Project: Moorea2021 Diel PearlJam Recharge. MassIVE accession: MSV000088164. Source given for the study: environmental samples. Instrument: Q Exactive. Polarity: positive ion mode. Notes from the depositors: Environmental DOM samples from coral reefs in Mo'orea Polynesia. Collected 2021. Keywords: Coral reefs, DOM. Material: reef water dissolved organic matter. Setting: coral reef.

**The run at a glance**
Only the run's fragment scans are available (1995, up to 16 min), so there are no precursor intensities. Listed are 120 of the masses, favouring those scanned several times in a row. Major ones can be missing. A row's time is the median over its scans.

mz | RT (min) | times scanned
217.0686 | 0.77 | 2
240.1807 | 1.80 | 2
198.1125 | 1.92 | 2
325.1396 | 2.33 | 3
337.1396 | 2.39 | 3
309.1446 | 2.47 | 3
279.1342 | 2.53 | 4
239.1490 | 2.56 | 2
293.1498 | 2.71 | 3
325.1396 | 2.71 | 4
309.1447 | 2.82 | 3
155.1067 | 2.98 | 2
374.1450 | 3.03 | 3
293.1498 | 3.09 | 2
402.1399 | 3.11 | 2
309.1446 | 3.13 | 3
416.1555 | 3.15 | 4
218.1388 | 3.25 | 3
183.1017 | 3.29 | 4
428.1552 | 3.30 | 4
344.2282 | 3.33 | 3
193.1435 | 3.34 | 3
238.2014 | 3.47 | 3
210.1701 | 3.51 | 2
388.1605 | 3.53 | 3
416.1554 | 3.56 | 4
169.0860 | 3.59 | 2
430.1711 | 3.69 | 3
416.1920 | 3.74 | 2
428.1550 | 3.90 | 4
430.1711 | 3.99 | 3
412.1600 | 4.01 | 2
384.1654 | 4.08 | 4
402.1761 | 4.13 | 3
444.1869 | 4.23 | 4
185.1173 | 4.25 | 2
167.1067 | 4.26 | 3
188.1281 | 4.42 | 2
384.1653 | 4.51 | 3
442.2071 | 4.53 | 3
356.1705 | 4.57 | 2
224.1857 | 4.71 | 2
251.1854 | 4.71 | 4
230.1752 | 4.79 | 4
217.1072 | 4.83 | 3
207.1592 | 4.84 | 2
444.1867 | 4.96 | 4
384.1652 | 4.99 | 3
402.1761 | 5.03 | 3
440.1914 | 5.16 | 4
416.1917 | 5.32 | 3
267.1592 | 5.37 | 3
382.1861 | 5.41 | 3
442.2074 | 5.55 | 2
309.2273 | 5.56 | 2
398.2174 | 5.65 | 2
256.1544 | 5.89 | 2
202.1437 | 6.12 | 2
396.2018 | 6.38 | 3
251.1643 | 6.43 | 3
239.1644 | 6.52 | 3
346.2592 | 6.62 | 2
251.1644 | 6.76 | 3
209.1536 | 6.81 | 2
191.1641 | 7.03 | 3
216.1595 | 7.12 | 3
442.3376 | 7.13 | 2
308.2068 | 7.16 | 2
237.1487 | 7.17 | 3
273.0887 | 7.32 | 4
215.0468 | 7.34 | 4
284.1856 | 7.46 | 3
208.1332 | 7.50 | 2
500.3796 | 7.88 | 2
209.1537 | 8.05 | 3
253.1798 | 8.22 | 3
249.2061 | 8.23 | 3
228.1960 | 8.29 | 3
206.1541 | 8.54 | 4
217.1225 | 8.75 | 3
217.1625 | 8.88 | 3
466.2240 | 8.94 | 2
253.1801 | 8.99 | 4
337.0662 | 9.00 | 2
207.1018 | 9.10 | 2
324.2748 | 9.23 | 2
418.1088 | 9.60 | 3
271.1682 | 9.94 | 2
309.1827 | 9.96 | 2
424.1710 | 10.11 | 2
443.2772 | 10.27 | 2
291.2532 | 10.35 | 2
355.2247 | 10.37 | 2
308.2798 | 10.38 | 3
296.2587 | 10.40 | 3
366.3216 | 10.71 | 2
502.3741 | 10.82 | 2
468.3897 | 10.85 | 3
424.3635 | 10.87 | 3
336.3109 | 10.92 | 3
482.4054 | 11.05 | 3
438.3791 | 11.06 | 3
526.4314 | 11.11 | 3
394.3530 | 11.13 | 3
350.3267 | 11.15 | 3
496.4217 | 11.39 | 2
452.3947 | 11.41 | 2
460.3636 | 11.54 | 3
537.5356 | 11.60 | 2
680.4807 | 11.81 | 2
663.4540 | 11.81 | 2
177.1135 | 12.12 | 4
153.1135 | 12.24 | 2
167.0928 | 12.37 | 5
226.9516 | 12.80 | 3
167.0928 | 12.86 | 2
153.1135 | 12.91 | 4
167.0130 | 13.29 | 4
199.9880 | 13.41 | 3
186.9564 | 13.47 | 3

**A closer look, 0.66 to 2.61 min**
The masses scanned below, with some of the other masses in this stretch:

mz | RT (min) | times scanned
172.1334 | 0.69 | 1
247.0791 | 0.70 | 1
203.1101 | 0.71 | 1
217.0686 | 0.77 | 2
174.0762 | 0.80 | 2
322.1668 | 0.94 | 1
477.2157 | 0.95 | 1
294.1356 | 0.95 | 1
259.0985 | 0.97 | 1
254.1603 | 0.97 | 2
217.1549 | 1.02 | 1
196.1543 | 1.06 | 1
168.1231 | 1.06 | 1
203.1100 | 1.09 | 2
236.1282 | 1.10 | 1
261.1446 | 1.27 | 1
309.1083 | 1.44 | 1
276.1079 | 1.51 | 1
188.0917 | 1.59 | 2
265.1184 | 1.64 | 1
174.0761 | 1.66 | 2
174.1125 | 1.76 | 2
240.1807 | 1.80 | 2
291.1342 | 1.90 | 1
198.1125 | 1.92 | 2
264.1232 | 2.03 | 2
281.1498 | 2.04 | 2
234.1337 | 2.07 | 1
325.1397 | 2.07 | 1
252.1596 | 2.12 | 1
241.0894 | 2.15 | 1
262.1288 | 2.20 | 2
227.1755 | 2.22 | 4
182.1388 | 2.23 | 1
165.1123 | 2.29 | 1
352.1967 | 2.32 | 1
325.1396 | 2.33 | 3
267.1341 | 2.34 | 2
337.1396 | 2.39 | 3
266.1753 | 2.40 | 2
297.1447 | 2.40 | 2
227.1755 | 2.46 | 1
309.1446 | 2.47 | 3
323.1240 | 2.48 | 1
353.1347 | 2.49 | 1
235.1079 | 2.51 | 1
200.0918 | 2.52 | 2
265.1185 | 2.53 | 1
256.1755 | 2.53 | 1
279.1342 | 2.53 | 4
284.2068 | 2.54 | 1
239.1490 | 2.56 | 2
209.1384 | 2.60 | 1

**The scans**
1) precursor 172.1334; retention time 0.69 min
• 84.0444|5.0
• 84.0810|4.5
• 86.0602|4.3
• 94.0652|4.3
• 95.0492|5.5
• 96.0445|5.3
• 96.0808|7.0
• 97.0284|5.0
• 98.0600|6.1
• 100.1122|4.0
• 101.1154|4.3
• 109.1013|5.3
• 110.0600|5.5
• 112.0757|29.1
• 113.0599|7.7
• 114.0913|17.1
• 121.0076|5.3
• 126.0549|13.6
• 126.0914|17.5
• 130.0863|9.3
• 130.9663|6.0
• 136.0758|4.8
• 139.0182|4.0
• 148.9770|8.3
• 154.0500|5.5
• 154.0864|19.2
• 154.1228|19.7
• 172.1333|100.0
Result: Ion C9H18NO2+, likely [M+H]+ of C9H17NO2; structure open.
Peak formulas, by exact mass: 84.0444 = C4H6NO+ loss of C5H12O; 84.0810 = C5H10N+ loss of C4H8O2; 86.0602 = C4H8NO+ loss of C5H10O; 94.0652 = C6H8N+; 95.0492 = C6H7O+; 96.0808 = C6H10N+ loss of C3H8O2; 98.0600 = C5H8NO+ loss of C4H10O; 100.1122 = C6H14N+ loss of C3H4O2; 109.1013 = C8H13+ loss of CH5NO2; 110.0600 = C6H8NO+; 112.0757 = C6H10NO+ loss of C3H8O; 113.0599 = C6H9O2+ loss of C3H9N; 114.0913 = C6H12NO+ loss of C3H6O; 126.0914 = C7H12NO+ loss of C2H6O; 130.0863 = C6H12NO2+ loss of C3H6; 154.1228 = C9H16NO+ loss of H2O; 172.1333 = precursor

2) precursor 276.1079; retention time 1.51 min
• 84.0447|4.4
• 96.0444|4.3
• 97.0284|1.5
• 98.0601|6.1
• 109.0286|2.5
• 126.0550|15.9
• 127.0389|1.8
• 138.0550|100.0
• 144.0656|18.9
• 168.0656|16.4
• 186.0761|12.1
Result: [M+H-H2O]+ of C11H19NO8, probably N-Acetylmuramic Acid, CC(=O)NC1C(O)OC(CO)C(O)C1OC(C)C(=O)O. Class: Organooxygen compounds.
Peak formulas, by exact mass: 84.0447 = C4H6NO+; 96.0444 = C5H6NO+; 98.0601 = C5H8NO+; 126.0550 = C6H8NO2+; 138.0550 = C7H8NO2+; 144.0656 = C6H10NO3+; 168.0656 = C8H10NO3+; 186.0761 = C8H12NO4+ loss of C3H6O3
Candidates, with the chance of each: N-Acetylmuramic Acid, CC(=O)NC1C(O)OC(CO)C(O)C1OC(C)C(=O)O as [M+H-H2O]+ (0.77); CC(O)=NC1C2OCC(O2)C(O)C1OC(C)C(=O)O as [M+H]+ (0.13); other (0.10)

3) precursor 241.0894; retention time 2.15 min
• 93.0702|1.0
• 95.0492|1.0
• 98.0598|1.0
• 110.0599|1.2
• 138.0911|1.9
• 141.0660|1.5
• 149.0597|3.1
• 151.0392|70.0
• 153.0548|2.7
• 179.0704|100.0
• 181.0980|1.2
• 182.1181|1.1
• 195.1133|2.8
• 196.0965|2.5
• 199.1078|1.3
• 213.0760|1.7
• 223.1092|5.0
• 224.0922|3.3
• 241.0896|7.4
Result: Ion formula probably C12H17O3S+.
Peak formulas, by exact mass: 151.0392 = C8H7O3+ loss of C4H10S; 179.0704 = C10H11O3+ loss of C2H6S; 241.0896 = precursor
Candidates for C12H17O3S [M]+, with the chance of each: COc1cc(C(=O)CC[S+](C)C)ccc1O (in silico) (0.14); other (0.86)

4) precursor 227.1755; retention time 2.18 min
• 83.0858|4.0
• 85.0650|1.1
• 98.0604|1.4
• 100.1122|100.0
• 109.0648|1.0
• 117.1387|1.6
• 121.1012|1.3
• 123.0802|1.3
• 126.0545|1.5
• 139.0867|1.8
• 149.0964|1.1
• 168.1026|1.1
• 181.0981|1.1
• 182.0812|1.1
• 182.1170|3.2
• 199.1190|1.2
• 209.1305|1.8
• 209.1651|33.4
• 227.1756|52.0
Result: Ion formula C12H23N2O2+; adduct and structure open.
Peak formulas, by exact mass: 100.1122 = C6H14N+; 209.1651 = C12H21N2O+ loss of H2O; 227.1756 = precursor

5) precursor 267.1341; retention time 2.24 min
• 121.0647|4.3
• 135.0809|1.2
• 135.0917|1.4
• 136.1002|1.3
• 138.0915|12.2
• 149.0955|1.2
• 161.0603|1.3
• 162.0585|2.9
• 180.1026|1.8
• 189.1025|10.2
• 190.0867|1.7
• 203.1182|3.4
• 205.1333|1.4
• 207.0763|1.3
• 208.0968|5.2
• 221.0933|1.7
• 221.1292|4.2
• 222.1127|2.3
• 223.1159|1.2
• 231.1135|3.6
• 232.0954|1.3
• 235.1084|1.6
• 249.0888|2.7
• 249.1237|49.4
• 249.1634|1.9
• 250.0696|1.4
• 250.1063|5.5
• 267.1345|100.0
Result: Ion C13H19N2O4+, likely [M+H]+ of C13H18N2O4; structure open.
Peak formulas, by exact mass: 121.0647 = C8H9O+; 138.0915 = C8H12NO+; 189.1025 = C11H13N2O+ loss of C2H6O3; 203.1182 = C12H15N2O+ loss of CH2O2 + H2O; 208.0968 = C11H14NO3+ loss of C2H5NO; 221.1292 = C12H17N2O2+ loss of CH2O2; 222.1127 = C12H16NO3+ loss of CH3NO; 231.1135 = C13H15N2O2+ loss of 2 H2O; 249.1237 = C13H17N2O3+ loss of H2O; 267.1345 = precursor

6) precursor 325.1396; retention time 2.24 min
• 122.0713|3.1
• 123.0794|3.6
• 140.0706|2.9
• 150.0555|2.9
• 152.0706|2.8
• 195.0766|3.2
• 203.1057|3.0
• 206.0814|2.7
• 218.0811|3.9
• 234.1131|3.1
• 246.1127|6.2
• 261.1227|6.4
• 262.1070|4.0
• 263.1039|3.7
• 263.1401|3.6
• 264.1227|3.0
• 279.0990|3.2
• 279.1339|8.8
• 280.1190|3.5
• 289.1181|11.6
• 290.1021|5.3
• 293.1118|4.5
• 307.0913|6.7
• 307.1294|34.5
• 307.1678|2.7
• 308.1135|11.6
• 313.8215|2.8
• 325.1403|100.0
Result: Ion formula C15H21N2O6+; adduct and structure open.
Peak formulas, by exact mass: 140.0706 = C7H10NO2+; 150.0555 = C8H8NO2+; 152.0706 = C8H10NO2+; 195.0766 = C9H11N2O3+; 206.0814 = C11H12NO3+; 218.0811 = C12H12NO3+; 234.1131 = C13H16NO3+ loss of C2H5NO3; 246.1127 = C14H16NO3+ loss of CH5NO3; 262.1070 = C14H16NO4+ loss of CH5NO2; 263.1039 = C13H15N2O4+ loss of C2H6O2; 263.1401 = C14H19N2O3+ loss of CH2O3; 264.1227 = C14H18NO4+ loss of CH3NO2; 279.1339 = C14H19N2O4+ loss of CH2O2; 280.1190 = C14H18NO5+ loss of CH3NO; 289.1181 = C15H17N2O4+ loss of 2 H2O; 290.1021 = C15H16NO5+ loss of H2O + NH3; 307.1294 = C15H19N2O5+ loss of H2O; 308.1135 = C15H18NO6+ loss of NH3; 325.1403 = precursor

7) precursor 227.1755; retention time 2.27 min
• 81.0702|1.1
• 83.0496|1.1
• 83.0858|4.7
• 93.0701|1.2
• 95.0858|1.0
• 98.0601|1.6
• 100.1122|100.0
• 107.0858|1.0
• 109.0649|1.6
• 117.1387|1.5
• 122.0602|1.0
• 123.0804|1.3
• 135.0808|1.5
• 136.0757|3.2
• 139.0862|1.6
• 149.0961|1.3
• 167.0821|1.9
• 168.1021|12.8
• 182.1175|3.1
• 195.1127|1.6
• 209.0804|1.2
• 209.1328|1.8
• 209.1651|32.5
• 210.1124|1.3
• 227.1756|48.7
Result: Ion formula C12H23N2O2+; adduct and structure open.
Peak formulas, by exact mass: 83.0858 = C6H11+; 100.1122 = C6H14N+; 168.1021 = C9H14NO2+ loss of C3H9N; 209.1651 = C12H21N2O+ loss of H2O; 227.1756 = precursor

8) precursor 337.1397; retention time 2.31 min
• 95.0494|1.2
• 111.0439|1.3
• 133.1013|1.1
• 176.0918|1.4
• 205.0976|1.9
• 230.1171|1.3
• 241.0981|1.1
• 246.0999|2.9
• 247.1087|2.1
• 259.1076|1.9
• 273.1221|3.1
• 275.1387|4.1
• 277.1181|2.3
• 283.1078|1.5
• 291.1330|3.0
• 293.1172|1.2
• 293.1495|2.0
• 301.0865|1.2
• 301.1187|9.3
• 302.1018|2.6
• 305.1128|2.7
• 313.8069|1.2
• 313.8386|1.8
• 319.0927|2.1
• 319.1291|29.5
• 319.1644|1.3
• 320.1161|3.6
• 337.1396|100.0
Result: Ion C16H21N2O6+, likely [M+H]+ of C16H20N2O6; structure open.
Peak formulas, by exact mass: 111.0439 = C6H7O2+; 176.0918 = C7H14NO4+; 205.0976 = C11H13N2O2+; 230.1171 = C14H16NO2+; 247.1087 = C13H15N2O3+ loss of C3H6O3; 259.1076 = C14H15N2O3+ loss of C2H6O3; 275.1387 = C15H19N2O3+ loss of CH2O3; 277.1181 = C14H17N2O4+ loss of C2H4O2; 283.1078 = C16H15N2O3+ loss of 3 H2O; 293.1495 = C15H21N2O4+ loss of CO2; 301.1187 = C16H17N2O4+ loss of 2 H2O; 302.1018 = C16H16NO5+ loss of H2O + NH3; 305.1128 = C15H17N2O5+ loss of CH4O; 319.1291 = C16H19N2O5+ loss of H2O; 337.1396 = precursor

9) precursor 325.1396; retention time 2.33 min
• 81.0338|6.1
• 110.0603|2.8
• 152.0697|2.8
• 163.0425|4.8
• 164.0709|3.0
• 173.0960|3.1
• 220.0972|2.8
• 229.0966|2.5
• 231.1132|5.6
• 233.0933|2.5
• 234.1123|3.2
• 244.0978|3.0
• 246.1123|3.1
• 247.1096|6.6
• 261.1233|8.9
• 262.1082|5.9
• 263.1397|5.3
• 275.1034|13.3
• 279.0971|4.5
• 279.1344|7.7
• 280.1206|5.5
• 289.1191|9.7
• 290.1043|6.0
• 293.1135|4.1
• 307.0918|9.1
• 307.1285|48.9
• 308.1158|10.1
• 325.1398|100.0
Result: Ion C15H21N2O6+, likely [M+H]+ of C15H20N2O6; structure open.
Peak formulas, by exact mass: 81.0338 = C5H5O+; 110.0603 = C6H8NO+; 164.0709 = C9H10NO2+; 173.0960 = C12H13O+; 220.0972 = C12H14NO3+; 229.0966 = C13H13N2O2+; 231.1132 = C13H15N2O2+ loss of C2H6O4; 233.0933 = C12H13N2O3+ loss of C3H8O3; 234.1123 = C13H16NO3+ loss of C2H5NO3; 244.0978 = C14H14NO3+; 246.1123 = C14H16NO3+ loss of CH5NO3; 261.1233 = C14H17N2O3+ loss of CH2O2 + H2O; 262.1082 = C14H16NO4+ loss of CH5NO2; 263.1397 = C14H19N2O3+ loss of CH2O3; 275.1034 = C14H15N2O4+; 279.0971 = C13H15N2O5+ loss of C2H6O; 279.1344 = C14H19N2O4+ loss of CH2O2; 289.1191 = C15H17N2O4+ loss of 2 H2O; 293.1135 = C14H17N2O5+ loss of CH4O; 307.1285 = C15H19N2O5+ loss of H2O; 325.1398 = precursor

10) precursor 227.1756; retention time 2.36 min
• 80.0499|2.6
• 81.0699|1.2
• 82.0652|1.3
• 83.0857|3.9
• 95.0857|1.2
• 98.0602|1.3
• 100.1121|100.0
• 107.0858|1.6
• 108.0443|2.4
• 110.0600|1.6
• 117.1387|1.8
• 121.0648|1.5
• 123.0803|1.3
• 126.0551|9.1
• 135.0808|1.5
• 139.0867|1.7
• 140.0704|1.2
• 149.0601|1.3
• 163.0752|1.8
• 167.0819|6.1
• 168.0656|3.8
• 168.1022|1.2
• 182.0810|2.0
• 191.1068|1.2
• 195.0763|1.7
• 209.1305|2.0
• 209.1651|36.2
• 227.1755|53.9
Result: Ion formula C12H23N2O2+; adduct and structure open.
Peak formulas, by exact mass: 100.1121 = C6H14N+; 126.0551 = C6H8NO2+; 209.1651 = C12H21N2O+ loss of H2O; 227.1755 = precursor

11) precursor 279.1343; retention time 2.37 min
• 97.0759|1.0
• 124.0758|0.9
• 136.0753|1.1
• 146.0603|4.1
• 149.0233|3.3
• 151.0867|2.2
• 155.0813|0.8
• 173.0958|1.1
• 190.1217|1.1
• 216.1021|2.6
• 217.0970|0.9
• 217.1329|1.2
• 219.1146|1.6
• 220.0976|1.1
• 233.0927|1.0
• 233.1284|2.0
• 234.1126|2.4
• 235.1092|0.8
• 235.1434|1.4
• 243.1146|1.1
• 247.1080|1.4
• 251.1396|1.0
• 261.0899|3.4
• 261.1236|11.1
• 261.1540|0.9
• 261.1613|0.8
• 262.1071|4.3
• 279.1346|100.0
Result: Ion formula C14H19N2O4+; adduct and structure open.
Peak formulas, by exact mass: 97.0759 = C5H9N2+; 124.0758 = C7H10NO+; 136.0753 = C8H10NO+; 146.0603 = C9H8NO+; 149.0233 = C8H5O3+; 151.0867 = C8H11N2O+; 155.0813 = C7H11N2O2+; 173.0958 = C12H13O+; 216.1021 = C13H14NO2+ loss of CH5NO2; 217.0970 = C12H13N2O2+ loss of C2H6O2; 217.1329 = C13H17N2O+ loss of CH2O3; 220.0976 = C12H14NO3+ loss of C2H5NO; 233.0927 = C12H13N2O3+ loss of C2H6O; 233.1284 = C13H17N2O2+ loss of CH2O2; 234.1126 = C13H16NO3+ loss of CH3NO; 235.1434 = C13H19N2O2+ loss of CO2; 247.1080 = C13H15N2O3+ loss of CH4O; 251.1396 = C13H19N2O3+ loss of CO; 261.1236 = C14H17N2O3+ loss of H2O; 262.1071 = C14H16NO4+ loss of NH3; 279.1346 = precursor

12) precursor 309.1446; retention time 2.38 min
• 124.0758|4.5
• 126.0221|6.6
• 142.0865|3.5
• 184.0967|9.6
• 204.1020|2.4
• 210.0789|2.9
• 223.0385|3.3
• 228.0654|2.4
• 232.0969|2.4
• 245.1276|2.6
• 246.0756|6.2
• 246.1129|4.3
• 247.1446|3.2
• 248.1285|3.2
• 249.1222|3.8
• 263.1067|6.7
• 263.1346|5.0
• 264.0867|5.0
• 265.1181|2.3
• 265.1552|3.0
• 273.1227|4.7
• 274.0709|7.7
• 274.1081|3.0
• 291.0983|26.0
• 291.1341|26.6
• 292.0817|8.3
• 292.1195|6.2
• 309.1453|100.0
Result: Ion formula C15H21N2O5+; adduct and structure open.
Peak formulas, by exact mass: 124.0758 = C7H10NO+; 142.0865 = C7H12NO2+; 184.0967 = C9H14NO3+; 204.1020 = C12H14NO2+; 210.0789 = C13H10N2O+•; 228.0654 = C13H10NO3+; 232.0969 = C13H14NO3+ loss of C2H7NO2; 246.0756 = C13H12NO4+; 246.1129 = C14H16NO3+ loss of CH5NO2; 247.1446 = C14H19N2O2+ loss of CH2O3; 248.1285 = C14H18NO3+ loss of CH3NO2; 264.0867 = C13H14NO5+ loss of C2H7N; 265.1181 = C13H17N2O4+ loss of C2H4O; 265.1552 = C14H21N2O3+ loss of CO2; 274.1081 = C15H16NO4+ loss of H2O + NH3; 291.1341 = C15H19N2O4+ loss of H2O; 309.1453 = precursor

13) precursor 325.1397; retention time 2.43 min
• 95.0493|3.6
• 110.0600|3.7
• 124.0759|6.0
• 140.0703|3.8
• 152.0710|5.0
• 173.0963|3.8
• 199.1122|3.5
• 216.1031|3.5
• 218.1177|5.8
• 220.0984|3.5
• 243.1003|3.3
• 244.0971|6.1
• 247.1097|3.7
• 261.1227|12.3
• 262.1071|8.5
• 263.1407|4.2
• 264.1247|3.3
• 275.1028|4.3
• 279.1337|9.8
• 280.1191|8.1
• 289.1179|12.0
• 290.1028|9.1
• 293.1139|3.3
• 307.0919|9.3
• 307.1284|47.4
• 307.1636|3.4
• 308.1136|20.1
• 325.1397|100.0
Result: Ion formula C15H21N2O6+; adduct and structure open.
Peak formulas, by exact mass: 95.0493 = C6H7O+; 110.0600 = C6H8NO+; 124.0759 = C7H10NO+; 140.0703 = C7H10NO2+; 152.0710 = C8H10NO2+; 173.0963 = C12H13O+; 199.1122 = C14H15O+; 216.1031 = C13H14NO2+; 218.1177 = C13H16NO2+; 244.0971 = C14H14NO3+; 262.1071 = C14H16NO4+ loss of CH5NO2; 275.1028 = C14H15N2O4+; 279.1337 = C14H19N2O4+ loss of CH2O2; 280.1191 = C14H18NO5+ loss of CH3NO; 289.1179 = C15H17N2O4+ loss of 2 H2O; 290.1028 = C15H16NO5+ loss of H2O + NH3; 293.1139 = C14H17N2O5+ loss of CH4O; 307.1284 = C15H19N2O5+ loss of H2O; 308.1136 = C15H18NO6+ loss of NH3; 325.1397 = precursor

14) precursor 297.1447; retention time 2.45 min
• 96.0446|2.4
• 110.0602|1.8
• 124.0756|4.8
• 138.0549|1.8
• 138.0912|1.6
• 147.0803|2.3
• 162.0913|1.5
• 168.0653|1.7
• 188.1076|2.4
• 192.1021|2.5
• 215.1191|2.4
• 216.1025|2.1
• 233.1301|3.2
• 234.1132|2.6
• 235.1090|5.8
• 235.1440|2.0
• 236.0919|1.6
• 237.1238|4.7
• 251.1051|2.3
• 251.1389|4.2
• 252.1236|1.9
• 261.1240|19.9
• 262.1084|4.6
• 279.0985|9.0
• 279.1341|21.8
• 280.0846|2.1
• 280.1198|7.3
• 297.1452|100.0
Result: Ion formula C14H21N2O5+; adduct and structure open.
Peak formulas, by exact mass: 96.0446 = C5H6NO+; 110.0602 = C6H8NO+; 124.0756 = C7H10NO+; 138.0549 = C7H8NO2+; 138.0912 = C8H12NO+; 147.0803 = C10H11O+; 162.0913 = C10H12NO+; 168.0653 = C8H10NO3+; 188.1076 = C12H14NO+; 192.1021 = C11H14NO2+; 215.1191 = C13H15N2O+; 216.1025 = C13H14NO2+; 234.1132 = C13H16NO3+ loss of CH5NO2; 235.1440 = C13H19N2O2+ loss of CH2O3; 236.0919 = C12H14NO4+ loss of C2H7NO; 237.1238 = C12H17N2O3+ loss of C2H4O2; 251.1389 = C13H19N2O3+ loss of CH2O2; 252.1236 = C13H18NO4+ loss of CH3NO; 261.1240 = C14H17N2O3+ loss of 2 H2O; 262.1084 = C14H16NO4+ loss of H2O + NH3; 279.1341 = C14H19N2O4+ loss of H2O; 297.1452 = precursor

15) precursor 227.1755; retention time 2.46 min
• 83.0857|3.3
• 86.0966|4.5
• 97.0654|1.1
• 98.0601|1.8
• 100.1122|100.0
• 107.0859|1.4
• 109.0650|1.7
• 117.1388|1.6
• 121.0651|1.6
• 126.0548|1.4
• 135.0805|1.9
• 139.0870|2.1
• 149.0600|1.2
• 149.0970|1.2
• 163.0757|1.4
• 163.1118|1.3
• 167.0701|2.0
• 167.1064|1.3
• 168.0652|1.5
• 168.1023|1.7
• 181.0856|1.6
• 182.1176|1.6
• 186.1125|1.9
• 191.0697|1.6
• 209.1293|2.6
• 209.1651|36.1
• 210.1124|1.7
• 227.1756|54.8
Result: Ion formula C12H23N2O2+; adduct and structure open.
Peak formulas, by exact mass: 86.0966 = C5H12N+; 100.1122 = C6H14N+; 209.1651 = C12H21N2O+ loss of H2O; 227.1756 = precursor

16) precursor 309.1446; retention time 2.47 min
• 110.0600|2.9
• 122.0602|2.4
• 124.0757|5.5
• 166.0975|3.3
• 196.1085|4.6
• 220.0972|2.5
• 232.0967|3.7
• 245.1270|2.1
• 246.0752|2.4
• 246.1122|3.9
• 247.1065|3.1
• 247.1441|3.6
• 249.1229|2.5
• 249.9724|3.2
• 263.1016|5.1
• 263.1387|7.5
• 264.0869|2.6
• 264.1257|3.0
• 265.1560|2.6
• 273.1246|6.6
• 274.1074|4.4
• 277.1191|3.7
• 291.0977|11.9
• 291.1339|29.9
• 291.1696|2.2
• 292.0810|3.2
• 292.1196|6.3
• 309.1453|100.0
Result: Ion formula C15H21N2O5+; adduct and structure open.
Peak formulas, by exact mass: 110.0600 = C6H8NO+; 122.0602 = C7H8NO+; 124.0757 = C7H10NO+; 220.0972 = C12H14NO3+ loss of C3H7NO2; 232.0967 = C13H14NO3+ loss of C2H7NO2; 246.1122 = C14H16NO3+ loss of CH5NO2; 247.1441 = C14H19N2O2+ loss of CH2O3; 249.1229 = C13H17N2O3+ loss of C2H4O2; 263.1387 = C14H19N2O3+ loss of CH2O2; 264.0869 = C13H14NO5+ loss of C2H7N; 265.1560 = C14H21N2O3+ loss of CO2; 273.1246 = C15H17N2O3+ loss of 2 H2O; 274.1074 = C15H16NO4+ loss of H2O + NH3; 277.1191 = C14H17N2O4+ loss of CH4O; 291.1339 = C15H19N2O4+ loss of H2O; 309.1453 = precursor

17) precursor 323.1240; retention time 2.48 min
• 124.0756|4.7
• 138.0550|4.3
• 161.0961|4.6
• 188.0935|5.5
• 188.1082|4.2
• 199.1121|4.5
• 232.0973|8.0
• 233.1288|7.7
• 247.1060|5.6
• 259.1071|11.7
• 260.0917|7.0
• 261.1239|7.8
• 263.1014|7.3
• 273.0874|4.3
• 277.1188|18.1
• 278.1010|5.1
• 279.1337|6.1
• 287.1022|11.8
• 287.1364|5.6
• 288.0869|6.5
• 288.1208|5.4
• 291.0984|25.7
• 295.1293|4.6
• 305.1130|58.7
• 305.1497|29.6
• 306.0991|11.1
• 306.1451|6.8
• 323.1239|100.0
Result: Ion formula C15H19N2O6+; adduct and structure open.
Peak formulas, by exact mass: 124.0756 = C7H10NO+; 138.0550 = C7H8NO2+; 161.0961 = C11H13O+; 188.1082 = C12H14NO+; 199.1121 = C14H15O+; 232.0973 = C13H14NO3+ loss of C2H5NO3; 233.1288 = C13H17N2O2+ loss of C2H2O4; 259.1071 = C14H15N2O3+ loss of CH2O2 + H2O; 260.0917 = C14H14NO4+ loss of CH5NO2; 261.1239 = C14H17N2O3+ loss of CH2O3; 273.0874 = C14H13N2O4+; 277.1188 = C14H17N2O4+ loss of CH2O2; 279.1337 = C14H19N2O4+ loss of CO2; 287.1022 = C15H15N2O4+ loss of 2 H2O; 288.0869 = C15H14NO5+ loss of H2O + NH3; 291.0984 = C14H15N2O5+ loss of CH4O; 295.1293 = C14H19N2O5+ loss of CO; 305.1130 = C15H17N2O5+ loss of H2O; 323.1239 = precursor

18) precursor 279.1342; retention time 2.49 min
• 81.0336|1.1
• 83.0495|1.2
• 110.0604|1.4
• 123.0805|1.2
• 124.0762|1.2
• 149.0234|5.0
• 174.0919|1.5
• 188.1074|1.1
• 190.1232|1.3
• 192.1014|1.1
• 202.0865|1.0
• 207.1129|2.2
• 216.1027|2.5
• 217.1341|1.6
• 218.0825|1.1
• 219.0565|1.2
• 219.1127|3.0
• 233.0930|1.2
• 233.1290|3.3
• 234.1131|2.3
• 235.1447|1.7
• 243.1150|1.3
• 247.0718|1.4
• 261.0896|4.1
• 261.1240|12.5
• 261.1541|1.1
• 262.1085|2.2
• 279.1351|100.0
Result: Ion formula C14H19N2O4+; adduct and structure open.
Peak formulas, by exact mass: 81.0336 = C5H5O+; 83.0495 = C5H7O+; 110.0604 = C6H8NO+; 123.0805 = C8H11O+; 124.0762 = C7H10NO+; 149.0234 = C8H5O3+; 174.0919 = C11H12NO+; 188.1074 = C12H14NO+ loss of C2H5NO3; 190.1232 = C12H16NO+ loss of C2H3NO3; 192.1014 = C11H14NO2+ loss of C3H5NO2; 202.0865 = C12H12NO2+ loss of C2H7NO2; 207.1129 = C11H15N2O2+ loss of C3H4O2; 216.1027 = C13H14NO2+ loss of CH5NO2; 217.1341 = C13H17N2O+ loss of CH2O3; 219.1127 = C12H15N2O2+ loss of C2H4O2; 233.0930 = C12H13N2O3+ loss of C2H6O; 233.1290 = C13H17N2O2+ loss of CH2O2; 234.1131 = C13H16NO3+ loss of CH3NO; 235.1447 = C13H19N2O2+ loss of CO2; 261.1240 = C14H17N2O3+ loss of H2O; 262.1085 = C14H16NO4+ loss of NH3; 279.1351 = precursor

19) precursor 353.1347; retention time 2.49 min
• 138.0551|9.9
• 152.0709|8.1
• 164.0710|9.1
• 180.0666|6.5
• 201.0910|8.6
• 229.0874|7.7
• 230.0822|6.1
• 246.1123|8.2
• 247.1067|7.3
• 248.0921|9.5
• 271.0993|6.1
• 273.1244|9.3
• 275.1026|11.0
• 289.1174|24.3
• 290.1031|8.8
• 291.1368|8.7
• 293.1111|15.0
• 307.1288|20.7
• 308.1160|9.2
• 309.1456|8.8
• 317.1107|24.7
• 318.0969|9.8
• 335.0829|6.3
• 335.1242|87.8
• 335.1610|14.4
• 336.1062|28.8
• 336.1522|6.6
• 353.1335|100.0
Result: Ion formula C16H21N2O7+; adduct and structure open.
Peak formulas, by exact mass: 138.0551 = C7H8NO2+; 152.0709 = C8H10NO2+; 164.0710 = C9H10NO2+; 180.0666 = C9H10NO3+; 201.0910 = C13H13O2+; 230.0822 = C13H12NO3+; 246.1123 = C14H16NO3+; 248.0921 = C13H14NO4+; 273.1244 = C15H17N2O3+ loss of CH4O4; 275.1026 = C14H15N2O4+ loss of C2H6O3; 290.1031 = C15H16NO5+ loss of CH5NO2; 307.1288 = C15H19N2O5+ loss of CH2O2; 309.1456 = C15H21N2O5+ loss of CO2; 318.0969 = C16H16NO6+ loss of H2O + NH3; 335.1242 = C16H19N2O6+ loss of H2O; 353.1335 = precursor

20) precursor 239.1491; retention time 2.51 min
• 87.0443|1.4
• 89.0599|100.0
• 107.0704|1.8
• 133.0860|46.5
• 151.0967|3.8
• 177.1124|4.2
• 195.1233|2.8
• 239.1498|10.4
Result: Ion formula C10H23O6+; adduct and structure open. Class: Organooxygen compounds.
Peak formulas, by exact mass: 89.0599 = C4H9O2+; 133.0860 = C6H13O3+; 177.1124 = C8H17O4+ loss of C2H6O2; 239.1498 = precursor

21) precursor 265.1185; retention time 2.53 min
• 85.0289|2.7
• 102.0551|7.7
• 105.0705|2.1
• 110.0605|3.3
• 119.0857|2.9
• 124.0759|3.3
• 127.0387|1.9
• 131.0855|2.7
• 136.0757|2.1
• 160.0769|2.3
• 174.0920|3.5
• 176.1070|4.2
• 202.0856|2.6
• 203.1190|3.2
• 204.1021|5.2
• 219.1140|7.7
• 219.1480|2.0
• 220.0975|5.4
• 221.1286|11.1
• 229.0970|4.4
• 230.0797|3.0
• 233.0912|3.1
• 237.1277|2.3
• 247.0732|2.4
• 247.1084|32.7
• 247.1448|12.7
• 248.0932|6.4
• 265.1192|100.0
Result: Ion formula C13H17N2O4+; adduct and structure open.
Peak formulas, by exact mass: 85.0289 = C4H5O2+; 102.0551 = C4H8NO2+; 105.0705 = C8H9+; 110.0605 = C6H8NO+; 119.0857 = C9H11+; 124.0759 = C7H10NO+; 127.0387 = C6H7O3+; 131.0855 = C10H11+; 136.0757 = C8H10NO+; 174.0920 = C11H12NO+ loss of C2H5NO3; 176.1070 = C11H14NO+ loss of C2H3NO3; 202.0856 = C12H12NO2+ loss of CH5NO2; 203.1190 = C12H15N2O+ loss of CH2O3; 204.1021 = C12H14NO2+ loss of CH3NO2; 219.1140 = C12H15N2O2+ loss of CH2O2; 220.0975 = C12H14NO3+ loss of CH3NO; 221.1286 = C12H17N2O2+ loss of CO2; 229.0970 = C13H13N2O2+ loss of 2 H2O; 247.1084 = C13H15N2O3+ loss of H2O; 265.1192 = precursor

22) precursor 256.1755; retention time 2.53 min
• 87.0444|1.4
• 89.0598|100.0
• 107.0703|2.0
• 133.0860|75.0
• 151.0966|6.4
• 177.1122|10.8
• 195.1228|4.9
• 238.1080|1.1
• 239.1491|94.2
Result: pentaethylene glycol, OCCOCCOCCOCCOCCO; C10H22O6, [M+NH4]+. No standard was run. Class: Organooxygen compounds.
Peak formulas, by exact mass: 89.0598 = C4H9O2+ (*CCOCCO); 133.0860 = C6H13O3+ (*CCOCCOCCO); 151.0966 = C6H15O4+ (*OCCOCCOCCO); 177.1122 = C8H17O4+ (*CCOCCOCCOCCO); 195.1228 = C8H19O5+ (*OCCOCCOCCOCCO); 239.1491 = C10H23O6+ loss of NH3
Candidates for C10H22O6 [M+NH4]+, with the chance of each: pentaethylene glycol, OCCOCCOCCOCCOCCO (0.91); other (0.09)

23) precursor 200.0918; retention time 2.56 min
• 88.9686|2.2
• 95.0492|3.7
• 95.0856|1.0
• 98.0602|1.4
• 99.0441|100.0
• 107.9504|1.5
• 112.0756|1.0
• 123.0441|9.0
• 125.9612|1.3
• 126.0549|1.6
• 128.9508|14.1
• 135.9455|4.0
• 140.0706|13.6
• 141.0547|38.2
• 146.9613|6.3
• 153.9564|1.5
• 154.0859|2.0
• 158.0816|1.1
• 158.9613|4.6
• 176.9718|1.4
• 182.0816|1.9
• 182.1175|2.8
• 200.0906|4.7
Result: Ion formula C9H14NO4+; adduct and structure open.
Peak formulas, by exact mass: 99.0441 = C5H7O2+; 123.0441 = C7H7O2+ loss of C2H7NO2; 140.0706 = C7H10NO2+ loss of C2H4O2; 141.0547 = C7H9O3+ loss of C2H5NO; 200.0906 = precursor

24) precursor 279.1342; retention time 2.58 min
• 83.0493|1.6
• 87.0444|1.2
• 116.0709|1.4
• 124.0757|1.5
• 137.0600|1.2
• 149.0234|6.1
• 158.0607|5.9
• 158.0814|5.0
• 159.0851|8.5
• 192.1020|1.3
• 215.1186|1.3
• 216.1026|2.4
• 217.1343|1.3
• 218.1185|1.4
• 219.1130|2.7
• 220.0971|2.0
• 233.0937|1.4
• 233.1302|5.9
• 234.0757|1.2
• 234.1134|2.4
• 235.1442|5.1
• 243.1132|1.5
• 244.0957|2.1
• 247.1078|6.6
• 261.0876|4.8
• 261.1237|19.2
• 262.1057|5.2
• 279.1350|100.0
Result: Ion formula C14H19N2O4+; adduct and structure open.
Peak formulas, by exact mass: 83.0493 = C5H7O+; 87.0444 = C4H7O2+; 116.0709 = C5H10NO2+; 124.0757 = C7H10NO+; 137.0600 = C8H9O2+; 149.0234 = C8H5O3+; 158.0607 = C10H8NO+; 158.0814 = C7H12NO3+; 192.1020 = C11H14NO2+ loss of C3H5NO2; 215.1186 = C13H15N2O+ loss of CH2O2 + H2O; 216.1026 = C13H14NO2+ loss of CH5NO2; 217.1343 = C13H17N2O+ loss of CH2O3; 218.1185 = C13H16NO2+ loss of CH3NO2; 219.1130 = C12H15N2O2+ loss of C2H4O2; 220.0971 = C12H14NO3+ loss of C2H5NO; 234.0757 = C12H12NO4+ loss of C2H7N; 234.1134 = C13H16NO3+ loss of CH3NO; 235.1442 = C13H19N2O2+ loss of CO2; 243.1132 = C14H15N2O2+ loss of 2 H2O; 247.1078 = C13H15N2O3+ loss of CH4O; 261.1237 = C14H17N2O3+ loss of H2O; 279.1350 = precursor

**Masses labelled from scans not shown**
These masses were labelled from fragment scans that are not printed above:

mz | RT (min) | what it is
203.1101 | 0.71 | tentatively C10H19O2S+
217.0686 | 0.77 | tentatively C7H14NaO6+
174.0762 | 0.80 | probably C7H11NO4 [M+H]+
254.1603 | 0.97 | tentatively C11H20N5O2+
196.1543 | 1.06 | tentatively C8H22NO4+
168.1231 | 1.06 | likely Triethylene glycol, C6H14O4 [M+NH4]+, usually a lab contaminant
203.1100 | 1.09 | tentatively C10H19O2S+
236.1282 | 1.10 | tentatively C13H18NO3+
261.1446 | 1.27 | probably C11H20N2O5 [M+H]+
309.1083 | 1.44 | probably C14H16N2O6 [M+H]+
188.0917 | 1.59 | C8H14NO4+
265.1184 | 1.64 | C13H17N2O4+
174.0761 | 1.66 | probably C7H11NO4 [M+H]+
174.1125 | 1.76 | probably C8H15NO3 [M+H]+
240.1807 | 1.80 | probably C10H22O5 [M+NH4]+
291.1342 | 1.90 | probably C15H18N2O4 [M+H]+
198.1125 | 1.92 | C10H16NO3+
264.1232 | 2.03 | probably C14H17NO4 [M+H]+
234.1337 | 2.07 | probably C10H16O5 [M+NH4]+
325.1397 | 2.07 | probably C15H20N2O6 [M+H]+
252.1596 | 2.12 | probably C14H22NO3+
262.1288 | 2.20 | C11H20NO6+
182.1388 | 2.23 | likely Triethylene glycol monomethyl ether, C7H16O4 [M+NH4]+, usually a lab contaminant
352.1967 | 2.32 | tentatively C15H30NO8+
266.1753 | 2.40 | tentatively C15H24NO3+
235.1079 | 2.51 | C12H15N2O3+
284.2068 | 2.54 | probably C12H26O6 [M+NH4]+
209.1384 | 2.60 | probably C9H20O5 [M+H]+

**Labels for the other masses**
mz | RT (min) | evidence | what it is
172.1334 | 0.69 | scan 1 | probably C9H17NO2 [M+H]+
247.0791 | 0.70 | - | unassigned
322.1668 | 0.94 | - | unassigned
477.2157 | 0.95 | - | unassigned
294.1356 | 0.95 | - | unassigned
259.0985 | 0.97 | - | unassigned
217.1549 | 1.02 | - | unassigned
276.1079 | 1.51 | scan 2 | likely N-Acetylmuramic Acid, C11H19NO8 [M+H-H2O]+
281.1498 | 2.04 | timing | probably [M+NH4]+ of the molecule that gives 264.1232 (C14H17NO4)
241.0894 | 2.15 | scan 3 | tentatively C12H17O3S+
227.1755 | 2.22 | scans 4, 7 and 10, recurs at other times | C12H23N2O2+ (perhaps background, or a peak's tail)
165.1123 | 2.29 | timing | probably [M+H]+ of the molecule that gives 182.1388 (likely Triethylene glycol monomethyl ether), usually a lab contaminant
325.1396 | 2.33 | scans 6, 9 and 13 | probably C15H20N2O6 [M+H]+
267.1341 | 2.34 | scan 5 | probably C13H18N2O4 [M+H]+
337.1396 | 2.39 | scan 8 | probably C16H20N2O6 [M+H]+
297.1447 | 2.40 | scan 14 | C14H21N2O5+
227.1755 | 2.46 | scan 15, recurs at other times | C12H23N2O2+ (perhaps background, or a peak's tail)
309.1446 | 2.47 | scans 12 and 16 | C15H21N2O5+
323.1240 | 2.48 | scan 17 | C15H19N2O6+
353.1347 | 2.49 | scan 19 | C16H21N2O7+
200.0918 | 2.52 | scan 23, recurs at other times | C9H14NO4+ (perhaps background, or a peak's tail)
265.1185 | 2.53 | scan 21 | C13H17N2O4+
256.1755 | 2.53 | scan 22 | pentaethylene glycol, C10H22O6 [M+NH4]+, usually a lab contaminant
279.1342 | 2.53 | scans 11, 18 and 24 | C14H19N2O4+
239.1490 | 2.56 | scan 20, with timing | probably [M+H]+ of the molecule that gives 256.1755 (pentaethylene glycol), usually a lab contaminant

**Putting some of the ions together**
- At 2.03 min, 2 masses probably come from one molecule, C14H17NO4: 264.1232 [M+H]+ and 281.1498 [M+NH4]+.
- At 2.23 min, 2 masses probably come from one molecule, likely Triethylene glycol monomethyl ether (C7H16O4), usually a lab contaminant: 182.1388 [M+NH4]+ and 165.1123 [M+H]+.
- At 2.53 min, 2 masses probably come from one molecule, pentaethylene glycol (C10H22O6), usually a lab contaminant: 256.1755 [M+NH4]+ and 239.1490 [M+H]+.